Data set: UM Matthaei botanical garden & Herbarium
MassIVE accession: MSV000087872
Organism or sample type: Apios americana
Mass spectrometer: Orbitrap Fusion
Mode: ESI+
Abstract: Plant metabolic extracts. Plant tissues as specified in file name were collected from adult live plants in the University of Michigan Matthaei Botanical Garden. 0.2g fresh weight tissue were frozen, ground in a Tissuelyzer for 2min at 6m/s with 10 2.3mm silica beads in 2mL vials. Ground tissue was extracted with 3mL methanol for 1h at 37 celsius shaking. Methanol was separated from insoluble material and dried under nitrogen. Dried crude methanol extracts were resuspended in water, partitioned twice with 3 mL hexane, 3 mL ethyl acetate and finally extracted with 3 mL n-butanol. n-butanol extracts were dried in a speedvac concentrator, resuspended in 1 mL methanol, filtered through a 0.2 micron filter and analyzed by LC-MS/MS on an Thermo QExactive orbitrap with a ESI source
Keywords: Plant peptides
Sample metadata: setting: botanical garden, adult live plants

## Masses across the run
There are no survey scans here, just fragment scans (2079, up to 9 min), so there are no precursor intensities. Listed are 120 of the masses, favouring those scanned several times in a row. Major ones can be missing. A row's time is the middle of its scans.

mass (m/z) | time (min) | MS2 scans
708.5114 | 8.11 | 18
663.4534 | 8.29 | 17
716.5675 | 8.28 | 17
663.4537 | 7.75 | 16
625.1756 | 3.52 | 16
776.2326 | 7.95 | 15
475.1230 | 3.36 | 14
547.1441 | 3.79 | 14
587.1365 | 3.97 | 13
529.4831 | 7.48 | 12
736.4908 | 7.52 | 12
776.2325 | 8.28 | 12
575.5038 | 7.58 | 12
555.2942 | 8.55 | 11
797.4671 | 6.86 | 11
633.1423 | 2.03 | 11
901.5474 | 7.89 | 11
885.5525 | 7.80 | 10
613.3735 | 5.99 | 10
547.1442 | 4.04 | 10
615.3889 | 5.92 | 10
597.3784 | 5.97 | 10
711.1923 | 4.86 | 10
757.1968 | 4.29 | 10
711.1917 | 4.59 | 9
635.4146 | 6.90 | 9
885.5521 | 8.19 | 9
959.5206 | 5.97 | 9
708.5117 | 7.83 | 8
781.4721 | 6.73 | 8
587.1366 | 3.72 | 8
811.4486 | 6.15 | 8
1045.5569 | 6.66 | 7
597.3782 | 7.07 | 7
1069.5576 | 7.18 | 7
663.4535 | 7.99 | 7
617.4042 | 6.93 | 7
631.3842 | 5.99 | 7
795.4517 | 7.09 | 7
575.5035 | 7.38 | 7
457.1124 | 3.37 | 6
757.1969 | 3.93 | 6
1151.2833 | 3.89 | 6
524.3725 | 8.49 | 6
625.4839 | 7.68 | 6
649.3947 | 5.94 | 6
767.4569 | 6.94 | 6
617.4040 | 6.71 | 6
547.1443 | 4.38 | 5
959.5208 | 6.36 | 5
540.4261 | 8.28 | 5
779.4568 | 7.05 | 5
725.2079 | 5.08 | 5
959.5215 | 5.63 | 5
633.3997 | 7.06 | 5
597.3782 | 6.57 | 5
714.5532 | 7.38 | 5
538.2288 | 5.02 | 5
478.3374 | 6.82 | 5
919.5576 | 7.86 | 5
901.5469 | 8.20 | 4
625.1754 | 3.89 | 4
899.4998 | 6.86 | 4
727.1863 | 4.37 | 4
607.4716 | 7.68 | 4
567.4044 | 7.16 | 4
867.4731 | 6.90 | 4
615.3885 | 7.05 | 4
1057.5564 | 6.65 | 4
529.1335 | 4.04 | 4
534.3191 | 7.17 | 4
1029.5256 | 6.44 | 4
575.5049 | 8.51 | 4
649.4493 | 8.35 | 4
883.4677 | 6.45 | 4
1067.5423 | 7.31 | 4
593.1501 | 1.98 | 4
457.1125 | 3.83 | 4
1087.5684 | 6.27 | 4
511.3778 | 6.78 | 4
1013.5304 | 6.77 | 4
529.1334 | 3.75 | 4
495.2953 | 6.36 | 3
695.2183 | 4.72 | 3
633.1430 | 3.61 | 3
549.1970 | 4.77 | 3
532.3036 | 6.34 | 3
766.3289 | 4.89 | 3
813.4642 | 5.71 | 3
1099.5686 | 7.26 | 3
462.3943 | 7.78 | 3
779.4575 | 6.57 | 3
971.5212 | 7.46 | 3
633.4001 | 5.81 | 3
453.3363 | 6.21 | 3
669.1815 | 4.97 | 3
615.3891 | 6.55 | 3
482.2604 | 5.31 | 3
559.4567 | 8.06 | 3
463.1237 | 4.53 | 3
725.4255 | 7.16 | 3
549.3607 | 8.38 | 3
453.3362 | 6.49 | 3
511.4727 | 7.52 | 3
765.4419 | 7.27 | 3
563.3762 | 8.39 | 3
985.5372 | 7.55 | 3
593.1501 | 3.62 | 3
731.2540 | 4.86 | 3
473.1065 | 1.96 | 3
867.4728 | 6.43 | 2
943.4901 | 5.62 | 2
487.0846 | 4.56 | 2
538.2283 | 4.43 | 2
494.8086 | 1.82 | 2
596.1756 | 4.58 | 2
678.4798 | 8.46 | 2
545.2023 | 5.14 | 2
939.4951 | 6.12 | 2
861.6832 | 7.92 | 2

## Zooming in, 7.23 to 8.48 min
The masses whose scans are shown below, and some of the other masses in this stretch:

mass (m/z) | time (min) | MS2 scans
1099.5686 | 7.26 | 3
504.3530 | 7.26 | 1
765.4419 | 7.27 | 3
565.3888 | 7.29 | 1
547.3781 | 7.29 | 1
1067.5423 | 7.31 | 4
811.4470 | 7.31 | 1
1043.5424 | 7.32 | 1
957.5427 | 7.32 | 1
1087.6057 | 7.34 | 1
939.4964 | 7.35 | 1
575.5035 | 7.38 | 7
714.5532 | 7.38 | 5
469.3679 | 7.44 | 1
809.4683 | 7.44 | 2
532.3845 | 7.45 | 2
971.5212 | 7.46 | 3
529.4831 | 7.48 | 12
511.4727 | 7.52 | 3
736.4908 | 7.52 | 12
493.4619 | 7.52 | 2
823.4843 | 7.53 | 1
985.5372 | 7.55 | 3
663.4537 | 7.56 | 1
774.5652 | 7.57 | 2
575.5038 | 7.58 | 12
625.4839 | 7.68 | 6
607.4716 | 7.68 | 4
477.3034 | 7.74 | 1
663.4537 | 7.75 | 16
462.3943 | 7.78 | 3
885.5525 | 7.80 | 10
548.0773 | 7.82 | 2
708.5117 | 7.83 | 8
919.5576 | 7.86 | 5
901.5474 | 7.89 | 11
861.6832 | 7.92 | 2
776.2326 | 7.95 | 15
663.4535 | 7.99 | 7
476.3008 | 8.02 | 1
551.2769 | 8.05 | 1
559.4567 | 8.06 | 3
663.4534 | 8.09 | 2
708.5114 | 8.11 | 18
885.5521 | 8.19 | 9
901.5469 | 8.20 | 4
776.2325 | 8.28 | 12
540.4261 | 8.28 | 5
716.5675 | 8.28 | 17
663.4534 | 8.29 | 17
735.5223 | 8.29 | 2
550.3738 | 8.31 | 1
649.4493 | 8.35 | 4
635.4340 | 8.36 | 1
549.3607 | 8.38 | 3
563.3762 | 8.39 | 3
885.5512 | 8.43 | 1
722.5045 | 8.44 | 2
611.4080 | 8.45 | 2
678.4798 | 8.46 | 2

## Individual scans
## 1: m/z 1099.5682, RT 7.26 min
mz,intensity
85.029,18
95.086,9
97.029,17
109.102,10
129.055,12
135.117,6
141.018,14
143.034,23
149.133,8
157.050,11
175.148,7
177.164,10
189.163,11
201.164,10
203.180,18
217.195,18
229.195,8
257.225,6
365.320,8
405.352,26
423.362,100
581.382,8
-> Best ion formula, uncertain: C55H87O22+.
Peaks:
m/z 85.029 C4H5O2+
m/z 95.086 C7H11+
m/z 97.029 C5H5O2+
m/z 109.102 C8H13+
m/z 129.055 C6H9O3+
m/z 135.117 C10H15+
m/z 141.018 C6H5O4+
m/z 143.034 C6H7O4+
m/z 149.133 C11H17+
m/z 157.050 C7H9O4+
m/z 175.148 C13H19+
m/z 177.164 C13H21+
m/z 189.163 C14H21+
m/z 201.164 C15H21+
m/z 203.180 C15H23+
m/z 217.195 C16H25+
m/z 229.195 C17H25+
m/z 257.225 C19H29+
m/z 365.320 C27H41+
m/z 405.352 C30H45+
m/z 423.362 C30H47O+

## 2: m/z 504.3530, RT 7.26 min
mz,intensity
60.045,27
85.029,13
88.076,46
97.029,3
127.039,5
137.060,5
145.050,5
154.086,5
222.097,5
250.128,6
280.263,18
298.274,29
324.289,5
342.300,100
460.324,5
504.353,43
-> Precursor loses C6H10O5 to 342.300. Tentative formulas, best first: C26H50NO8+, score 0.89. Top candidate: [M+H]+ of C26H49NO8. If C26H50NO8+: fragments: 342.300 C20H40NO3+, 324.289 C20H38NO2+, 298.274 C18H36NO2+, 280.263 C18H34NO+, 250.128 C10H20NO6+, 222.097 C8H16NO6+, 154.086 C8H12NO2+, 145.050 C6H9O4+, 137.060 C8H9O2+, 127.039 C6H7O3+, 88.076 C4H10NO+, 85.029 C4H5O2+, 60.045 C2H6NO+.

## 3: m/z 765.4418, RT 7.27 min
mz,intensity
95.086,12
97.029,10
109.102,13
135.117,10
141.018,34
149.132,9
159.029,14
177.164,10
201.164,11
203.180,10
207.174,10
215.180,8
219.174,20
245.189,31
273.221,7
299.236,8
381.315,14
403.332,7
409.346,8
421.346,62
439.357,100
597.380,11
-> [M+H]+ of C41H64O13; a weak lead is CC1(C)CC(=O)C2(C)CCC3(C)C(=CCC4C5(C)CCC(OC6OC(C(=O)O)C(O)C(O)C6OC6OCC(O)C(O)C6O)C(C)(CO)C5CCC43C)C2C1 or something close to it.
Peaks:
m/z 95.086 C7H11+
m/z 97.029 C5H5O2+
m/z 109.102 C8H13+
m/z 135.117 C10H15+
m/z 141.018 C6H5O4+
m/z 149.132 C11H17+
m/z 159.029 C6H7O5+
m/z 177.164 C13H21+
m/z 201.164 C15H21+
m/z 203.180 C15H23+
m/z 207.174 C14H23O+
m/z 215.180 C16H23+
m/z 219.174 C15H23O+
m/z 245.189 C17H25O+
m/z 273.221 C19H29O+
m/z 299.236 C21H31O+
m/z 381.315 C27H41O+
m/z 409.346 C29H45O+
m/z 421.346 C30H45O+
m/z 439.357 C30H47O2+
m/z 597.380 C36H53O7+

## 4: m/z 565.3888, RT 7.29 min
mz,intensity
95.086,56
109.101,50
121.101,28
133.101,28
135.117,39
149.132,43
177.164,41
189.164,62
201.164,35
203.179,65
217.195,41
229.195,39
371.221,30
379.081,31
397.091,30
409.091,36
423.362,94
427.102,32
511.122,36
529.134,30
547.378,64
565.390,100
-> Best ion formula, uncertain: C36H53O5+.
Peaks:
m/z 95.086 C7H11+
m/z 109.101 C8H13+
m/z 121.101 C9H13+
m/z 133.101 C10H13+
m/z 135.117 C10H15+
m/z 149.132 C11H17+
m/z 177.164 C13H21+
m/z 189.164 C14H21+
m/z 201.164 C15H21+
m/z 203.179 C15H23+
m/z 217.195 C16H25+
m/z 229.195 C17H25+
m/z 371.221 C23H31O4+
m/z 423.362 C30H47O+
m/z 547.378 C36H51O4+ loss of H2O
m/z 565.390 C36H53O5+ precursor

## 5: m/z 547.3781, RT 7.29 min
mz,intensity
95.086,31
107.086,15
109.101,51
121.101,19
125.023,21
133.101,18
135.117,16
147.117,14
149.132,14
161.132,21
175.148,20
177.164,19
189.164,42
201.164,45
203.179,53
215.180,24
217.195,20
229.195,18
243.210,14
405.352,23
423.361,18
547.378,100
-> Best ion formula, uncertain: C36H51O4+.
Peaks:
m/z 95.086 C7H11+
m/z 107.086 C8H11+
m/z 109.101 C8H13+
m/z 121.101 C9H13+
m/z 125.023 C6H5O3+
m/z 133.101 C10H13+
m/z 135.117 C10H15+
m/z 147.117 C11H15+
m/z 149.132 C11H17+
m/z 161.132 C12H17+
m/z 175.148 C13H19+
m/z 177.164 C13H21+
m/z 189.164 C14H21+
m/z 201.164 C15H21+
m/z 203.179 C15H23+
m/z 215.180 C16H23+
m/z 217.195 C16H25+
m/z 229.195 C17H25+
m/z 243.210 C18H27+
m/z 405.352 C30H45+
m/z 423.361 C30H47O+
m/z 547.378 C36H51O4+ precursor

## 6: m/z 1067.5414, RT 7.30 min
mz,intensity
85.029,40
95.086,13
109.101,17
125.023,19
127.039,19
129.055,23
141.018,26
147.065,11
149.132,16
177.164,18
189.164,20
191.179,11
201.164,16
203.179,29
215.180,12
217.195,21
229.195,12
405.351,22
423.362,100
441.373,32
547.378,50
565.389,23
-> Best ion formula, uncertain: C54H83O21+.
Peaks:
m/z 85.029 C4H5O2+
m/z 95.086 C7H11+
m/z 109.101 C8H13+
m/z 125.023 C6H5O3+
m/z 127.039 C6H7O3+
m/z 129.055 C6H9O3+
m/z 141.018 C6H5O4+
m/z 147.065 C6H11O4+
m/z 149.132 C11H17+
m/z 177.164 C13H21+
m/z 189.164 C14H21+
m/z 191.179 C14H23+
m/z 201.164 C15H21+
m/z 203.179 C15H23+
m/z 215.180 C16H23+
m/z 217.195 C16H25+
m/z 229.195 C17H25+
m/z 405.351 C30H45+
m/z 423.362 C30H47O+
m/z 441.373 C30H49O2+

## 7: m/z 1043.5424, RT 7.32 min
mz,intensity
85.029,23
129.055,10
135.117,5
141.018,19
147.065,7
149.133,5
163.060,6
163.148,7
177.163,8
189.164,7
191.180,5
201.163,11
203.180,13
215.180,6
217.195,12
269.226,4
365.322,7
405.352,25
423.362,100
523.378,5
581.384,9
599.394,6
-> Ion formula C52H83O21+; adduct and structure open. Likely class: Prenol lipids.
Peaks:
m/z 85.029 C4H5O2+
m/z 129.055 C6H9O3+
m/z 135.117 C10H15+
m/z 141.018 C6H5O4+
m/z 147.065 C6H11O4+
m/z 149.133 C11H17+
m/z 163.060 C6H11O5+
m/z 163.148 C12H19+
m/z 177.163 C13H21+
m/z 189.164 C14H21+
m/z 191.180 C14H23+
m/z 201.163 C15H21+
m/z 203.180 C15H23+
m/z 215.180 C16H23+
m/z 217.195 C16H25+
m/z 269.226 C20H29+
m/z 365.322 C27H41+
m/z 405.352 C30H45+
m/z 423.362 C30H47O+
m/z 581.384 C36H53O6+
m/z 599.394 C36H55O7+

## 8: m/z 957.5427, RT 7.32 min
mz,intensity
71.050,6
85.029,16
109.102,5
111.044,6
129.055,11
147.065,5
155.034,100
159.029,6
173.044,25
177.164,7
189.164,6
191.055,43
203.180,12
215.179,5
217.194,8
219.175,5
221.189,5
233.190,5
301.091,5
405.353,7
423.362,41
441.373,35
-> [M+H]+ of C49H80O18; a weak lead is COC(=O)C1OC(OC2CCC3(C)C(CCC4(C)C3CC=C3C5CC(C)(C)CC(O)C5(C)CCC34C)C2(C)CO)C(OC2OC(CO)C(O)C(O)C2OC2OC(C)C(O)C(O)C2O)C(O)C1O or something close to it.
Peaks:
m/z 71.050 C4H7O+
m/z 85.029 C4H5O2+
m/z 109.102 C8H13+
m/z 111.044 C6H7O2+
m/z 129.055 C6H9O3+
m/z 147.065 C6H11O4+
m/z 155.034 C7H7O4+
m/z 159.029 C6H7O5+
m/z 173.044 C7H9O5+
m/z 177.164 C13H21+
m/z 189.164 C14H21+
m/z 191.055 C7H11O6+
m/z 203.180 C15H23+
m/z 215.179 C16H23+
m/z 217.194 C16H25+
m/z 219.175 C15H23O+
m/z 221.189 C15H25O+
m/z 233.190 C16H25O+
m/z 301.091 C13H17O8+
m/z 405.353 C30H45+
m/z 423.362 C30H47O+
m/z 441.373 C30H49O2+

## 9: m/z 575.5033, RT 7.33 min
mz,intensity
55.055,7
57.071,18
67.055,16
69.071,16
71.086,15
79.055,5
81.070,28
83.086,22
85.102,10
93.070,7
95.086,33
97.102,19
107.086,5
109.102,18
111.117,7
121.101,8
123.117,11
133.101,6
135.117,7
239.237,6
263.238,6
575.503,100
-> C37H67O4+; most likely C37H68O5 as [M+H-H2O]+. No structure assigned.
Peaks:
m/z 55.055 C4H7+
m/z 57.071 C4H9+
m/z 67.055 C5H7+
m/z 69.071 C5H9+
m/z 71.086 C5H11+
m/z 79.055 C6H7+
m/z 81.070 C6H9+
m/z 83.086 C6H11+
m/z 85.102 C6H13+
m/z 93.070 C7H9+
m/z 95.086 C7H11+
m/z 97.102 C7H13+
m/z 107.086 C8H11+
m/z 109.102 C8H13+
m/z 111.117 C8H15+
m/z 121.101 C9H13+
m/z 123.117 C9H15+
m/z 133.101 C10H13+
m/z 135.117 C10H15+
m/z 239.237 C16H31O+
m/z 263.238 C18H31O+
m/z 575.503 C37H67O4+ precursor

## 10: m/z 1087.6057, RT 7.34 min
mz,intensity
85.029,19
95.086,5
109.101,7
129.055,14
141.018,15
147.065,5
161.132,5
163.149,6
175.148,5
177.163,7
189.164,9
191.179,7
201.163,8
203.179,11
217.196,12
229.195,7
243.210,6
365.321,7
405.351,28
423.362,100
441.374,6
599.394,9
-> Best ion formula, uncertain: C55H91O21+.
Peaks:
m/z 85.029 C4H5O2+
m/z 95.086 C7H11+
m/z 109.101 C8H13+
m/z 129.055 C6H9O3+
m/z 141.018 C6H5O4+
m/z 147.065 C6H11O4+
m/z 161.132 C12H17+
m/z 163.149 C12H19+
m/z 175.148 C13H19+
m/z 177.163 C13H21+
m/z 189.164 C14H21+
m/z 191.179 C14H23+
m/z 201.163 C15H21+
m/z 203.179 C15H23+
m/z 217.196 C16H25+
m/z 229.195 C17H25+
m/z 243.210 C18H27+
m/z 365.321 C27H41+
m/z 405.351 C30H45+
m/z 423.362 C30H47O+
m/z 441.374 C30H49O2+
m/z 599.394 C36H55O7+

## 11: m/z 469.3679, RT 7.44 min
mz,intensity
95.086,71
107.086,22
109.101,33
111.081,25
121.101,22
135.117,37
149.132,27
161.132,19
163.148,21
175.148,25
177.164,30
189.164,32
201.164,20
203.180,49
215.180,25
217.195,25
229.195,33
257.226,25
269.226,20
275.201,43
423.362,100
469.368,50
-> Level 3: related to the [M+H]+ ion of Soyaspongenol C, CC1(C)C=CC2(C)CCC3(C)C(=CCC4C5(C)CCC(O)C(C)(CO)C5CCC43C)C2C1, with +CO (+27.9949 Da). (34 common, 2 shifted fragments) Ion C31H49O3+, neutral C31H48O3. The formula is firmer than the structure.
Peaks:
m/z 95.086 C7H11+
m/z 107.086 C8H11+
m/z 109.101 C8H13+
m/z 111.081 C7H11O+
m/z 121.101 C9H13+
m/z 135.117 C10H15+
m/z 149.132 C11H17+
m/z 161.132 C12H17+
m/z 163.148 C12H19+
m/z 175.148 C13H19+
m/z 177.164 C13H21+
m/z 189.164 C14H21+
m/z 201.164 C15H21+
m/z 203.180 C15H23+
m/z 215.180 C16H23+
m/z 217.195 C16H25+
m/z 229.195 C17H25+
m/z 257.226 C19H29+
m/z 269.226 C20H29+
m/z 275.201 C18H27O2+
m/z 423.362 C30H47O+ loss of CH2O2
m/z 469.368 C31H49O3+ precursor

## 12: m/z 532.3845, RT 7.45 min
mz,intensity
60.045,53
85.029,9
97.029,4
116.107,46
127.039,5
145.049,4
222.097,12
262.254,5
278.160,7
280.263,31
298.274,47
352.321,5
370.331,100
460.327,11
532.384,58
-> Best ion formula, uncertain: C28H54NO8+.
Peaks:
m/z 60.045 C2H6NO+
m/z 85.029 C4H5O2+
m/z 97.029 C5H5O2+
m/z 116.107 C6H14NO+
m/z 127.039 C6H7O3+
m/z 145.049 C6H9O4+
m/z 222.097 C8H16NO6+
m/z 262.254 C18H32N+
m/z 278.160 C12H24NO6+
m/z 280.263 C18H34NO+
m/z 298.274 C18H36NO2+
m/z 352.321 C22H42NO2+
m/z 370.331 C22H44NO3+
m/z 460.327 C24H46NO7+ loss of C4H8O
m/z 532.384 C28H54NO8+ precursor

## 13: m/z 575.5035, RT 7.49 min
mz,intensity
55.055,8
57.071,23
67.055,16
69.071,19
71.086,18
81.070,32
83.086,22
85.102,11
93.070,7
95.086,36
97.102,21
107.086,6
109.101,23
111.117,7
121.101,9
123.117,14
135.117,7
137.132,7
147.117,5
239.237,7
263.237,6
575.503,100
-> C37H67O4+; most likely C37H68O5 as [M+H-H2O]+. No structure assigned. Likely class: Glycerolipids.
Peaks:
m/z 55.055 C4H7+
m/z 57.071 C4H9+
m/z 67.055 C5H7+
m/z 69.071 C5H9+
m/z 71.086 C5H11+
m/z 81.070 C6H9+
m/z 83.086 C6H11+
m/z 85.102 C6H13+
m/z 93.070 C7H9+
m/z 95.086 C7H11+
m/z 97.102 C7H13+
m/z 107.086 C8H11+
m/z 109.101 C8H13+
m/z 111.117 C8H15+
m/z 121.101 C9H13+
m/z 123.117 C9H15+
m/z 135.117 C10H15+
m/z 137.132 C10H17+
m/z 147.117 C11H15+
m/z 239.237 C16H31O+
m/z 263.237 C18H31O+
m/z 575.503 C37H67O4+ precursor

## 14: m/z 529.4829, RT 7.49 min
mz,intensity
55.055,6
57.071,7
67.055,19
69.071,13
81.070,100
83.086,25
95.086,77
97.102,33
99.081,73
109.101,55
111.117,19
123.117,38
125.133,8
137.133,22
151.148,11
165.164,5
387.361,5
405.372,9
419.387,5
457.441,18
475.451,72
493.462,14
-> C32H65O5+; most likely C32H64O5 as [M+H]+. No structure assigned.
Peaks:
m/z 55.055 C4H7+
m/z 57.071 C4H9+
m/z 67.055 C5H7+
m/z 69.071 C5H9+
m/z 81.070 C6H9+
m/z 83.086 C6H11+
m/z 95.086 C7H11+
m/z 97.102 C7H13+
m/z 99.081 C6H11O+
m/z 109.101 C8H13+
m/z 111.117 C8H15+
m/z 123.117 C9H15+
m/z 125.133 C9H17+
m/z 137.133 C10H17+
m/z 151.148 C11H19+
m/z 165.164 C12H21+
m/z 457.441 C32H57O+
m/z 475.451 C32H59O2+ loss of 3 H2O
m/z 493.462 C32H61O3+ loss of 2 H2O
Possible structures for C32H64O5 [M+H]+ (probability):
2-[2,2,3,3-tetrakis(2-hydroxyethyl)cyclodocosyl]ethanol, OCCC1CCCCCCCCCCCCCCCCCCCC(CCO)(CCO)C1(CCO)CCO: 0.11
cyclodotriacontane-1,1,2,2,3-pentol, OC1CCCCCCCCCCCCCCCCCCCCCCCCCCCCCC(O)(O)C1(O)O: 0.07
none of these: 0.82

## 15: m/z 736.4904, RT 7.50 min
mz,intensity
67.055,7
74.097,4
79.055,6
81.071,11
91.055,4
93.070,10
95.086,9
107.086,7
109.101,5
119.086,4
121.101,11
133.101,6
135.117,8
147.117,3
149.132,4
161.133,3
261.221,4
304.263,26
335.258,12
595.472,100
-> Level 3: PE 36:6 | C41H70NO8P | [M+H]+.
Peaks:
m/z 67.055 C5H7+
m/z 74.097 C4H12N+
m/z 79.055 C6H7+
m/z 81.071 C6H9+
m/z 93.070 C7H9+
m/z 95.086 C7H11+
m/z 107.086 C8H11+
m/z 109.101 C8H13+
m/z 119.086 C9H11+
m/z 121.101 C9H13+
m/z 133.101 C10H13+
m/z 135.117 C10H15+
m/z 149.132 C11H17+
m/z 304.263 C20H34NO+
m/z 335.258 C21H35O3+
m/z 595.472 C39H63O4+

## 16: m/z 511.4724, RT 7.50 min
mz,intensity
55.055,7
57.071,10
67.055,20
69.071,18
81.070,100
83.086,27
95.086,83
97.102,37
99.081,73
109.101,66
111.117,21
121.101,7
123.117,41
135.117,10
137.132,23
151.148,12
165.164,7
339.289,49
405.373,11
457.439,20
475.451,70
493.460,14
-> Elutes with scan 14, and together they fit one molecule, C32H64O5, as [M+H]+ there and [M+H-H2O]+ here. So this ion is probably C32H63O4+.
Peaks:
m/z 55.055 C4H7+
m/z 57.071 C4H9+
m/z 67.055 C5H7+
m/z 69.071 C5H9+
m/z 81.070 C6H9+
m/z 83.086 C6H11+
m/z 95.086 C7H11+
m/z 97.102 C7H13+
m/z 99.081 C6H11O+
m/z 109.101 C8H13+
m/z 111.117 C8H15+
m/z 121.101 C9H13+
m/z 123.117 C9H15+
m/z 135.117 C10H15+
m/z 137.132 C10H17+
m/z 151.148 C11H19+
m/z 165.164 C12H21+
m/z 339.289 C21H39O3+
m/z 457.439 C32H57O+ loss of 3 H2O
m/z 475.451 C32H59O2+ loss of 2 H2O
m/z 493.460 C32H61O3+ loss of H2O

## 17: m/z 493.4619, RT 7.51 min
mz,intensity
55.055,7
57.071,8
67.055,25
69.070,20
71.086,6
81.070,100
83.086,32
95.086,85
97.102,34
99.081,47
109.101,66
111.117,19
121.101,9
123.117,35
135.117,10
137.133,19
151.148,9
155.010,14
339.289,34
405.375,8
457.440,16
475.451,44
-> Comes out with scan 14, and together they fit one molecule, C32H64O5, as [M+H]+ there and [M+H-2H2O]+ here. So this ion is probably C32H61O3+.
Peaks:
m/z 55.055 C4H7+
m/z 57.071 C4H9+
m/z 67.055 C5H7+
m/z 69.070 C5H9+
m/z 71.086 C5H11+
m/z 81.070 C6H9+
m/z 83.086 C6H11+
m/z 95.086 C7H11+
m/z 97.102 C7H13+
m/z 99.081 C6H11O+
m/z 109.101 C8H13+
m/z 111.117 C8H15+
m/z 121.101 C9H13+
m/z 123.117 C9H15+
m/z 135.117 C10H15+
m/z 137.133 C10H17+
m/z 151.148 C11H19+
m/z 339.289 C21H39O3+
m/z 405.375 C27H49O2+ loss of C5H12O
m/z 457.440 C32H57O+ loss of 2 H2O
m/z 475.451 C32H59O2+ loss of H2O

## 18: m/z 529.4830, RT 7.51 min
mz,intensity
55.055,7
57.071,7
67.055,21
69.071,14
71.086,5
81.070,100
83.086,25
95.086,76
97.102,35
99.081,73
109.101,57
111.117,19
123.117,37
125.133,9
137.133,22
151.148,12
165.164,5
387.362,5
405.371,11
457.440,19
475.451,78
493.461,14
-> C32H65O5+; most likely C32H64O5 as [M+H]+. No structure assigned.
Peaks:
m/z 55.055 C4H7+
m/z 57.071 C4H9+
m/z 67.055 C5H7+
m/z 69.071 C5H9+
m/z 71.086 C5H11+
m/z 81.070 C6H9+
m/z 83.086 C6H11+
m/z 95.086 C7H11+
m/z 97.102 C7H13+
m/z 99.081 C6H11O+
m/z 109.101 C8H13+
m/z 111.117 C8H15+
m/z 123.117 C9H15+
m/z 125.133 C9H17+
m/z 137.133 C10H17+
m/z 151.148 C11H19+
m/z 165.164 C12H21+
m/z 457.440 C32H57O+
m/z 475.451 C32H59O2+ loss of 3 H2O
m/z 493.461 C32H61O3+ loss of 2 H2O
Possible structures for C32H64O5 [M+H]+ (probability):
2-[2,2,3,3-tetrakis(2-hydroxyethyl)cyclodocosyl]ethanol, OCCC1CCCCCCCCCCCCCCCCCCCC(CCO)(CCO)C1(CCO)CCO: 0.11
cyclodotriacontane-1,1,2,2,3-pentol, OC1CCCCCCCCCCCCCCCCCCCCCCCCCCCCCC(O)(O)C1(O)O: 0.07
none of these: 0.82

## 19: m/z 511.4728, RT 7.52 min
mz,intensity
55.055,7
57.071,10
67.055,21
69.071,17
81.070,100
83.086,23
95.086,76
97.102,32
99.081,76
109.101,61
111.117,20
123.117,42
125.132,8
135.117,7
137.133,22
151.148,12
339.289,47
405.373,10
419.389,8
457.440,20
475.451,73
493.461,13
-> Elutes with scan 14, and the two masses fit one molecule, C32H64O5, as [M+H]+ there and [M+H-H2O]+ here. So this ion is probably C32H63O4+.
Peaks:
m/z 55.055 C4H7+
m/z 57.071 C4H9+
m/z 67.055 C5H7+
m/z 69.071 C5H9+
m/z 81.070 C6H9+
m/z 83.086 C6H11+
m/z 95.086 C7H11+
m/z 97.102 C7H13+
m/z 99.081 C6H11O+
m/z 109.101 C8H13+
m/z 111.117 C8H15+
m/z 123.117 C9H15+
m/z 125.132 C9H17+
m/z 135.117 C10H15+
m/z 137.133 C10H17+
m/z 151.148 C11H19+
m/z 339.289 C21H39O3+
m/z 457.440 C32H57O+ loss of 3 H2O
m/z 475.451 C32H59O2+ loss of 2 H2O
m/z 493.461 C32H61O3+ loss of H2O

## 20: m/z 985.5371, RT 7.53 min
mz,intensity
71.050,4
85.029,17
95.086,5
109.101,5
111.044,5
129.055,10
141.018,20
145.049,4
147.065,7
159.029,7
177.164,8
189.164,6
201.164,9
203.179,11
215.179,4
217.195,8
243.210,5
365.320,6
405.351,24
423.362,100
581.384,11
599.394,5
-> C50H81O19+; most likely C50H80O19 as [M+H]+. No structure assigned. Likely class: Prenol lipids.
Peaks:
m/z 71.050 C4H7O+
m/z 85.029 C4H5O2+
m/z 95.086 C7H11+
m/z 109.101 C8H13+
m/z 111.044 C6H7O2+
m/z 129.055 C6H9O3+
m/z 141.018 C6H5O4+
m/z 145.049 C6H9O4+
m/z 147.065 C6H11O4+
m/z 159.029 C6H7O5+
m/z 177.164 C13H21+
m/z 189.164 C14H21+
m/z 201.164 C15H21+
m/z 203.179 C15H23+
m/z 215.179 C16H23+
m/z 217.195 C16H25+
m/z 243.210 C18H27+
m/z 365.320 C27H41+
m/z 405.351 C30H45+
m/z 423.362 C30H47O+
m/z 581.384 C36H53O6+
m/z 599.394 C36H55O7+

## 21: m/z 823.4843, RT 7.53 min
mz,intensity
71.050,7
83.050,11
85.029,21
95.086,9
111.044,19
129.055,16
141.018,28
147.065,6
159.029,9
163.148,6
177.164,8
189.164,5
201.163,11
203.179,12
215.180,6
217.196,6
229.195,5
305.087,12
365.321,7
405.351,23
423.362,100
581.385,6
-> C44H71O14+; most likely C44H70O14 as [M+H]+. No structure assigned.
Peaks:
m/z 71.050 C4H7O+
m/z 83.050 C5H7O+
m/z 85.029 C4H5O2+
m/z 95.086 C7H11+
m/z 111.044 C6H7O2+
m/z 129.055 C6H9O3+
m/z 141.018 C6H5O4+
m/z 147.065 C6H11O4+
m/z 159.029 C6H7O5+
m/z 163.148 C12H19+
m/z 177.164 C13H21+
m/z 189.164 C14H21+
m/z 201.163 C15H21+
m/z 203.179 C15H23+
m/z 215.180 C16H23+
m/z 217.196 C16H25+
m/z 229.195 C17H25+
m/z 305.087 C12H17O9+
m/z 365.321 C27H41+
m/z 405.351 C30H45+
m/z 423.362 C30H47O+
m/z 581.385 C36H53O6+

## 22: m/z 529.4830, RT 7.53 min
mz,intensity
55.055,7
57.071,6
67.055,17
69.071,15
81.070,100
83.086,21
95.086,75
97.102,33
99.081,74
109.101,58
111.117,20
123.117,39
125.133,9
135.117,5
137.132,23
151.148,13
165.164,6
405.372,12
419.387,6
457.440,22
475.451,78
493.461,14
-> C32H65O5+; most likely C32H64O5 as [M+H]+. No structure assigned.
Peaks:
m/z 55.055 C4H7+
m/z 57.071 C4H9+
m/z 67.055 C5H7+
m/z 69.071 C5H9+
m/z 81.070 C6H9+
m/z 83.086 C6H11+
m/z 95.086 C7H11+
m/z 97.102 C7H13+
m/z 99.081 C6H11O+
m/z 109.101 C8H13+
m/z 111.117 C8H15+
m/z 123.117 C9H15+
m/z 125.133 C9H17+
m/z 135.117 C10H15+
m/z 137.132 C10H17+
m/z 151.148 C11H19+
m/z 165.164 C12H21+
m/z 457.440 C32H57O+
m/z 475.451 C32H59O2+ loss of 3 H2O
m/z 493.461 C32H61O3+ loss of 2 H2O
Possible structures for C32H64O5 [M+H]+ (probability):
2-[2,2,3,3-tetrakis(2-hydroxyethyl)cyclodocosyl]ethanol, OCCC1CCCCCCCCCCCCCCCCCCCC(CCO)(CCO)C1(CCO)CCO: 0.11
cyclodotriacontane-1,1,2,2,3-pentol, OC1CCCCCCCCCCCCCCCCCCCCCCCCCCCCCC(O)(O)C1(O)O: 0.07
none of these: 0.82

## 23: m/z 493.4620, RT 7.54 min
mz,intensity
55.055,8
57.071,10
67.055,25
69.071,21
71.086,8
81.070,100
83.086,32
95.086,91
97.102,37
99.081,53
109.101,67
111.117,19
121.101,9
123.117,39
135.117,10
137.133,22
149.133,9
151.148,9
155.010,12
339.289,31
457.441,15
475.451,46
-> Elutes with scan 14, and the two masses fit one molecule, C32H64O5, as [M+H]+ there and [M+H-2H2O]+ here. The ion is then C32H61O3+.
Peaks:
m/z 55.055 C4H7+
m/z 57.071 C4H9+
m/z 67.055 C5H7+
m/z 69.071 C5H9+
m/z 71.086 C5H11+
m/z 81.070 C6H9+
m/z 83.086 C6H11+
m/z 95.086 C7H11+
m/z 97.102 C7H13+
m/z 99.081 C6H11O+
m/z 109.101 C8H13+
m/z 111.117 C8H15+
m/z 121.101 C9H13+
m/z 123.117 C9H15+
m/z 135.117 C10H15+
m/z 137.133 C10H17+
m/z 149.133 C11H17+
m/z 151.148 C11H19+
m/z 339.289 C21H39O3+
m/z 457.441 C32H57O+ loss of 2 H2O
m/z 475.451 C32H59O2+ loss of H2O

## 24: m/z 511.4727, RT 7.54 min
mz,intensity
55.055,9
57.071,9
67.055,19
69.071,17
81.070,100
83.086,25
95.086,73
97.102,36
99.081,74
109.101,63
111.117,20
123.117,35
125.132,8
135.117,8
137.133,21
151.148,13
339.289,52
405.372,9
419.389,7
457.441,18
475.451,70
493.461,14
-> Elutes with scan 14, and together they fit one molecule, C32H64O5, as [M+H]+ there and [M+H-H2O]+ here. That would make the ion C32H63O4+.
Peaks:
m/z 55.055 C4H7+
m/z 57.071 C4H9+
m/z 67.055 C5H7+
m/z 69.071 C5H9+
m/z 81.070 C6H9+
m/z 83.086 C6H11+
m/z 95.086 C7H11+
m/z 97.102 C7H13+
m/z 99.081 C6H11O+
m/z 109.101 C8H13+
m/z 111.117 C8H15+
m/z 123.117 C9H15+
m/z 125.132 C9H17+
m/z 135.117 C10H15+
m/z 137.133 C10H17+
m/z 151.148 C11H19+
m/z 339.289 C21H39O3+
m/z 457.441 C32H57O+ loss of 3 H2O
m/z 475.451 C32H59O2+ loss of 2 H2O
m/z 493.461 C32H61O3+ loss of H2O

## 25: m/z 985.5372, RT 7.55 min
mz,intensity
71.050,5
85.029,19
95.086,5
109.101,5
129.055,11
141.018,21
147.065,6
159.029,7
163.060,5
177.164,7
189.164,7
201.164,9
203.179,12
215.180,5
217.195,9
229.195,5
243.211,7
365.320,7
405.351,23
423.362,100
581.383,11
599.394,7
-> C50H81O19+; most likely C50H80O19 as [M+H]+. No structure assigned.
Peaks:
m/z 71.050 C4H7O+
m/z 85.029 C4H5O2+
m/z 95.086 C7H11+
m/z 109.101 C8H13+
m/z 129.055 C6H9O3+
m/z 141.018 C6H5O4+
m/z 147.065 C6H11O4+
m/z 159.029 C6H7O5+
m/z 163.060 C6H11O5+
m/z 177.164 C13H21+
m/z 189.164 C14H21+
m/z 201.164 C15H21+
m/z 203.179 C15H23+
m/z 215.180 C16H23+
m/z 217.195 C16H25+
m/z 229.195 C17H25+
m/z 243.211 C18H27+
m/z 365.320 C27H41+
m/z 405.351 C30H45+
m/z 423.362 C30H47O+
m/z 581.383 C36H53O6+
m/z 599.394 C36H55O7+

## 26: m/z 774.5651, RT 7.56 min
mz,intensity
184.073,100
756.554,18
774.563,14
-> Likely the lipid PC 34:2;O (C42H80NO9P, [M+H]+).
Peaks:
m/z 184.073 C5H15NO4P+
m/z 756.554 C42H79NO8P+ loss of H2O
m/z 774.563 C42H81NO9P+ precursor

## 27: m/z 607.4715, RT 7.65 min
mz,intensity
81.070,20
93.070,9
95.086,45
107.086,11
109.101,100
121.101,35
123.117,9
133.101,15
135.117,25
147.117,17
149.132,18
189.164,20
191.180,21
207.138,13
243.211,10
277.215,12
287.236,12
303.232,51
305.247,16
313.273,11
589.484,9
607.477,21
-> Ion formula C40H63O4+; adduct and structure open.
Peaks:
m/z 81.070 C6H9+
m/z 93.070 C7H9+
m/z 95.086 C7H11+
m/z 107.086 C8H11+
m/z 109.101 C8H13+
m/z 121.101 C9H13+
m/z 123.117 C9H15+
m/z 133.101 C10H13+
m/z 135.117 C10H15+
m/z 147.117 C11H15+
m/z 149.132 C11H17+
m/z 189.164 C14H21+
m/z 191.180 C14H23+
m/z 207.138 C13H19O2+
m/z 243.211 C18H27+
m/z 277.215 C18H29O2+
m/z 287.236 C20H31O+
m/z 303.232 C20H31O2+
m/z 305.247 C20H33O2+
m/z 313.273 C19H37O3+
m/z 607.477 C40H63O4+ precursor

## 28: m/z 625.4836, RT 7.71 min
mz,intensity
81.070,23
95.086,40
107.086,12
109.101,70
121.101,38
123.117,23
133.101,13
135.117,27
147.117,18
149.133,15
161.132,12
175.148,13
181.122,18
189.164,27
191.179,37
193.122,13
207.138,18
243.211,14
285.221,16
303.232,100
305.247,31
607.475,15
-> C40H65O5+; most likely C40H64O5 as [M+H]+. No structure assigned.
Peaks:
m/z 81.070 C6H9+
m/z 95.086 C7H11+
m/z 107.086 C8H11+
m/z 109.101 C8H13+
m/z 121.101 C9H13+
m/z 123.117 C9H15+
m/z 133.101 C10H13+
m/z 135.117 C10H15+
m/z 147.117 C11H15+
m/z 149.133 C11H17+
m/z 161.132 C12H17+
m/z 175.148 C13H19+
m/z 181.122 C11H17O2+
m/z 189.164 C14H21+
m/z 191.179 C14H23+
m/z 193.122 C12H17O2+
m/z 207.138 C13H19O2+
m/z 243.211 C18H27+
m/z 285.221 C20H29O+
m/z 303.232 C20H31O2+
m/z 305.247 C20H33O2+
m/z 607.475 C40H63O4+ loss of H2O

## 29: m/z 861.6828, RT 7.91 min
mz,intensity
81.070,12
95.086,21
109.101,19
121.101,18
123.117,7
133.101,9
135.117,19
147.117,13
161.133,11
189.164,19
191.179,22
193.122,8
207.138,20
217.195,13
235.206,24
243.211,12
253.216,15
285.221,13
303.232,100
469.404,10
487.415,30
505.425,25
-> Small ions: 161.133 C12H17+, 147.117 C11H15+, 135.117 C10H15+, 133.101 C10H13+, 123.117 C9H15+, 121.101 C9H13+, 109.101 C8H13+, 95.086 C7H11+, 81.070 C6H9+.

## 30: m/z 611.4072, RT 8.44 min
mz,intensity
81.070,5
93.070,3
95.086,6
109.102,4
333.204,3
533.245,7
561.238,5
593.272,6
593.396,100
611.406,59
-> Precursor loses H2O to 593.396. Small ions: 95.086 C7H11+. Tentative formulas, best first: C39H56NaO4+, score 0.24; C36H55N2O6+, score 0.20.

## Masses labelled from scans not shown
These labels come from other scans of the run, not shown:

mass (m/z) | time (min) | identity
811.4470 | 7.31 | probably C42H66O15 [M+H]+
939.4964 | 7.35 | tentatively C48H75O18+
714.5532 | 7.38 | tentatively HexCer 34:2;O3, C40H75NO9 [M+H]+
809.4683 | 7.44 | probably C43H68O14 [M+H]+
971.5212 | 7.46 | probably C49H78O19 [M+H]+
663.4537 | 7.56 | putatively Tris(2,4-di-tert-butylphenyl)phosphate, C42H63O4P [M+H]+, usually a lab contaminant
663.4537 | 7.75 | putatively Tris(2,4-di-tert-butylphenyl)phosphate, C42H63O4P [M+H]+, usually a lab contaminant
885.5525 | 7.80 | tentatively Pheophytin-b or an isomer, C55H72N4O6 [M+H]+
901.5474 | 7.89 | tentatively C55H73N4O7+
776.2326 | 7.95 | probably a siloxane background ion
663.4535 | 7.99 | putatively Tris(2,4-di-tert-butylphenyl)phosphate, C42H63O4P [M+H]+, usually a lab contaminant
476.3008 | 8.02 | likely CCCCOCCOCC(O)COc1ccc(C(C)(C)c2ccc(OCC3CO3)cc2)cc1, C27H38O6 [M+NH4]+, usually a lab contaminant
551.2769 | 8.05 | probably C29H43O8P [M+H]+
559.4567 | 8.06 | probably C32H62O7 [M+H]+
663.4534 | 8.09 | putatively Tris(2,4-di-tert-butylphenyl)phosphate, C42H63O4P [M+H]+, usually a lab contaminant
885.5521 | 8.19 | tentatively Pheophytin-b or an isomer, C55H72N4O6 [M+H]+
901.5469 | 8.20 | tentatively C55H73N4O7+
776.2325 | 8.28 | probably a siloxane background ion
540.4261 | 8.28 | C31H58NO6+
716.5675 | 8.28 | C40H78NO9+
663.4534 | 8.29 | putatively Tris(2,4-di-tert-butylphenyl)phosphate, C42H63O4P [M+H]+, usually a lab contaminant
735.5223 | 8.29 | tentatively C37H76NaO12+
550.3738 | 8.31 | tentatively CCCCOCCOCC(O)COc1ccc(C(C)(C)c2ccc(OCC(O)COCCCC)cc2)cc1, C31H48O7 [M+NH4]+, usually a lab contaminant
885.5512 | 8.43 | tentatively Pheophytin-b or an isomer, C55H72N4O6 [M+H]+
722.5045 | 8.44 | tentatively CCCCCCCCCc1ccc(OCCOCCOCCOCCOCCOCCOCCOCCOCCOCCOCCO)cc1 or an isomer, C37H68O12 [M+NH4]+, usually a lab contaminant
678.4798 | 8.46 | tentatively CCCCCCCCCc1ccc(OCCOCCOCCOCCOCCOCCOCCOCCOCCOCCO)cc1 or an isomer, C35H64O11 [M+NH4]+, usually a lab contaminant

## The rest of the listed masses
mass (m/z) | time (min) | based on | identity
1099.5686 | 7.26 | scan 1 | tentatively C55H87O22+
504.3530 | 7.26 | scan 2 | unlabelled
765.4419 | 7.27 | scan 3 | tentatively CC1(C)CC(=O)C2(C)CCC3(C)C(=CCC4C5(C)CCC(OC6OC(C(=O)O)C(O)C(O)C6OC6OCC(O)C(O)C6O)C(C)(CO)C5CCC43C)C2C1 or an isomer, C41H64O13 [M+H]+
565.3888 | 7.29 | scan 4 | tentatively C36H53O5+
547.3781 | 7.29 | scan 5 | tentatively C36H51O4+
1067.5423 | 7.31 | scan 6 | tentatively C54H83O21+
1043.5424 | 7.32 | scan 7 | C52H83O21+
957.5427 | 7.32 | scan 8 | tentatively COC(=O)C1OC(OC2CCC3(C)C(CCC4(C)C3CC=C3C5CC(C)(C)CC(O)C5(C)CCC34C)C2(C)CO)C(OC2OC(CO)C(O)C(O)C2OC2OC(C)C(O)C(O)C2O)C(O)C1O or an isomer, C49H80O18 [M+H]+
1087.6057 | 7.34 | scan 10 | tentatively C55H91O21+
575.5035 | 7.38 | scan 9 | probably C37H68O5 [M+H-H2O]+
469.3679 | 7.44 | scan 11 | probably C31H48O3 [M+H]+
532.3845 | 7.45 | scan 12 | tentatively C28H54NO8+
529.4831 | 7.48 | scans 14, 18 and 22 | probably C32H64O5 [M+H]+
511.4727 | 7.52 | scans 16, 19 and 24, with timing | probably [M+H-H2O]+ of the molecule that gives 529.4831 (C32H64O5)
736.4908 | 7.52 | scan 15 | PE 36:6, C41H70NO8P [M+H]+
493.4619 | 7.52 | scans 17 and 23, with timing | probably [M+H-2H2O]+ of the molecule that gives 529.4831 (C32H64O5)
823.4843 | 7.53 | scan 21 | probably C44H70O14 [M+H]+
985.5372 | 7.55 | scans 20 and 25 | probably C50H80O19 [M+H]+
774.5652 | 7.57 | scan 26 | likely PC 34:2;O, C42H80NO9P [M+H]+
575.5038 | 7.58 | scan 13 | probably C37H68O5 [M+H-H2O]+
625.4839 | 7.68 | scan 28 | probably C40H64O5 [M+H]+
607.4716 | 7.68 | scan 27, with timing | probably [M+H-H2O]+ of the molecule that gives 625.4839 (C40H64O5)
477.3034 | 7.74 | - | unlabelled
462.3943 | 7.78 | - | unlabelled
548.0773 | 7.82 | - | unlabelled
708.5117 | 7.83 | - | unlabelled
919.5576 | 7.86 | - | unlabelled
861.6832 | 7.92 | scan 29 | unlabelled
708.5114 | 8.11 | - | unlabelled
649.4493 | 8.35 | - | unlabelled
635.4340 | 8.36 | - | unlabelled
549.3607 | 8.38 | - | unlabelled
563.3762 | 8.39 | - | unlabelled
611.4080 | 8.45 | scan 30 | unlabelled

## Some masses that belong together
- At 7.48 min, 3 masses probably come from one molecule, C32H64O5: 529.4831 [M+H]+, 511.4727 [M+H-H2O]+ and 493.4619 [M+H-2H2O]+.
- At 7.68 min, 2 masses probably come from one molecule, C40H64O5: 625.4839 [M+H]+ and 607.4716 [M+H-H2O]+.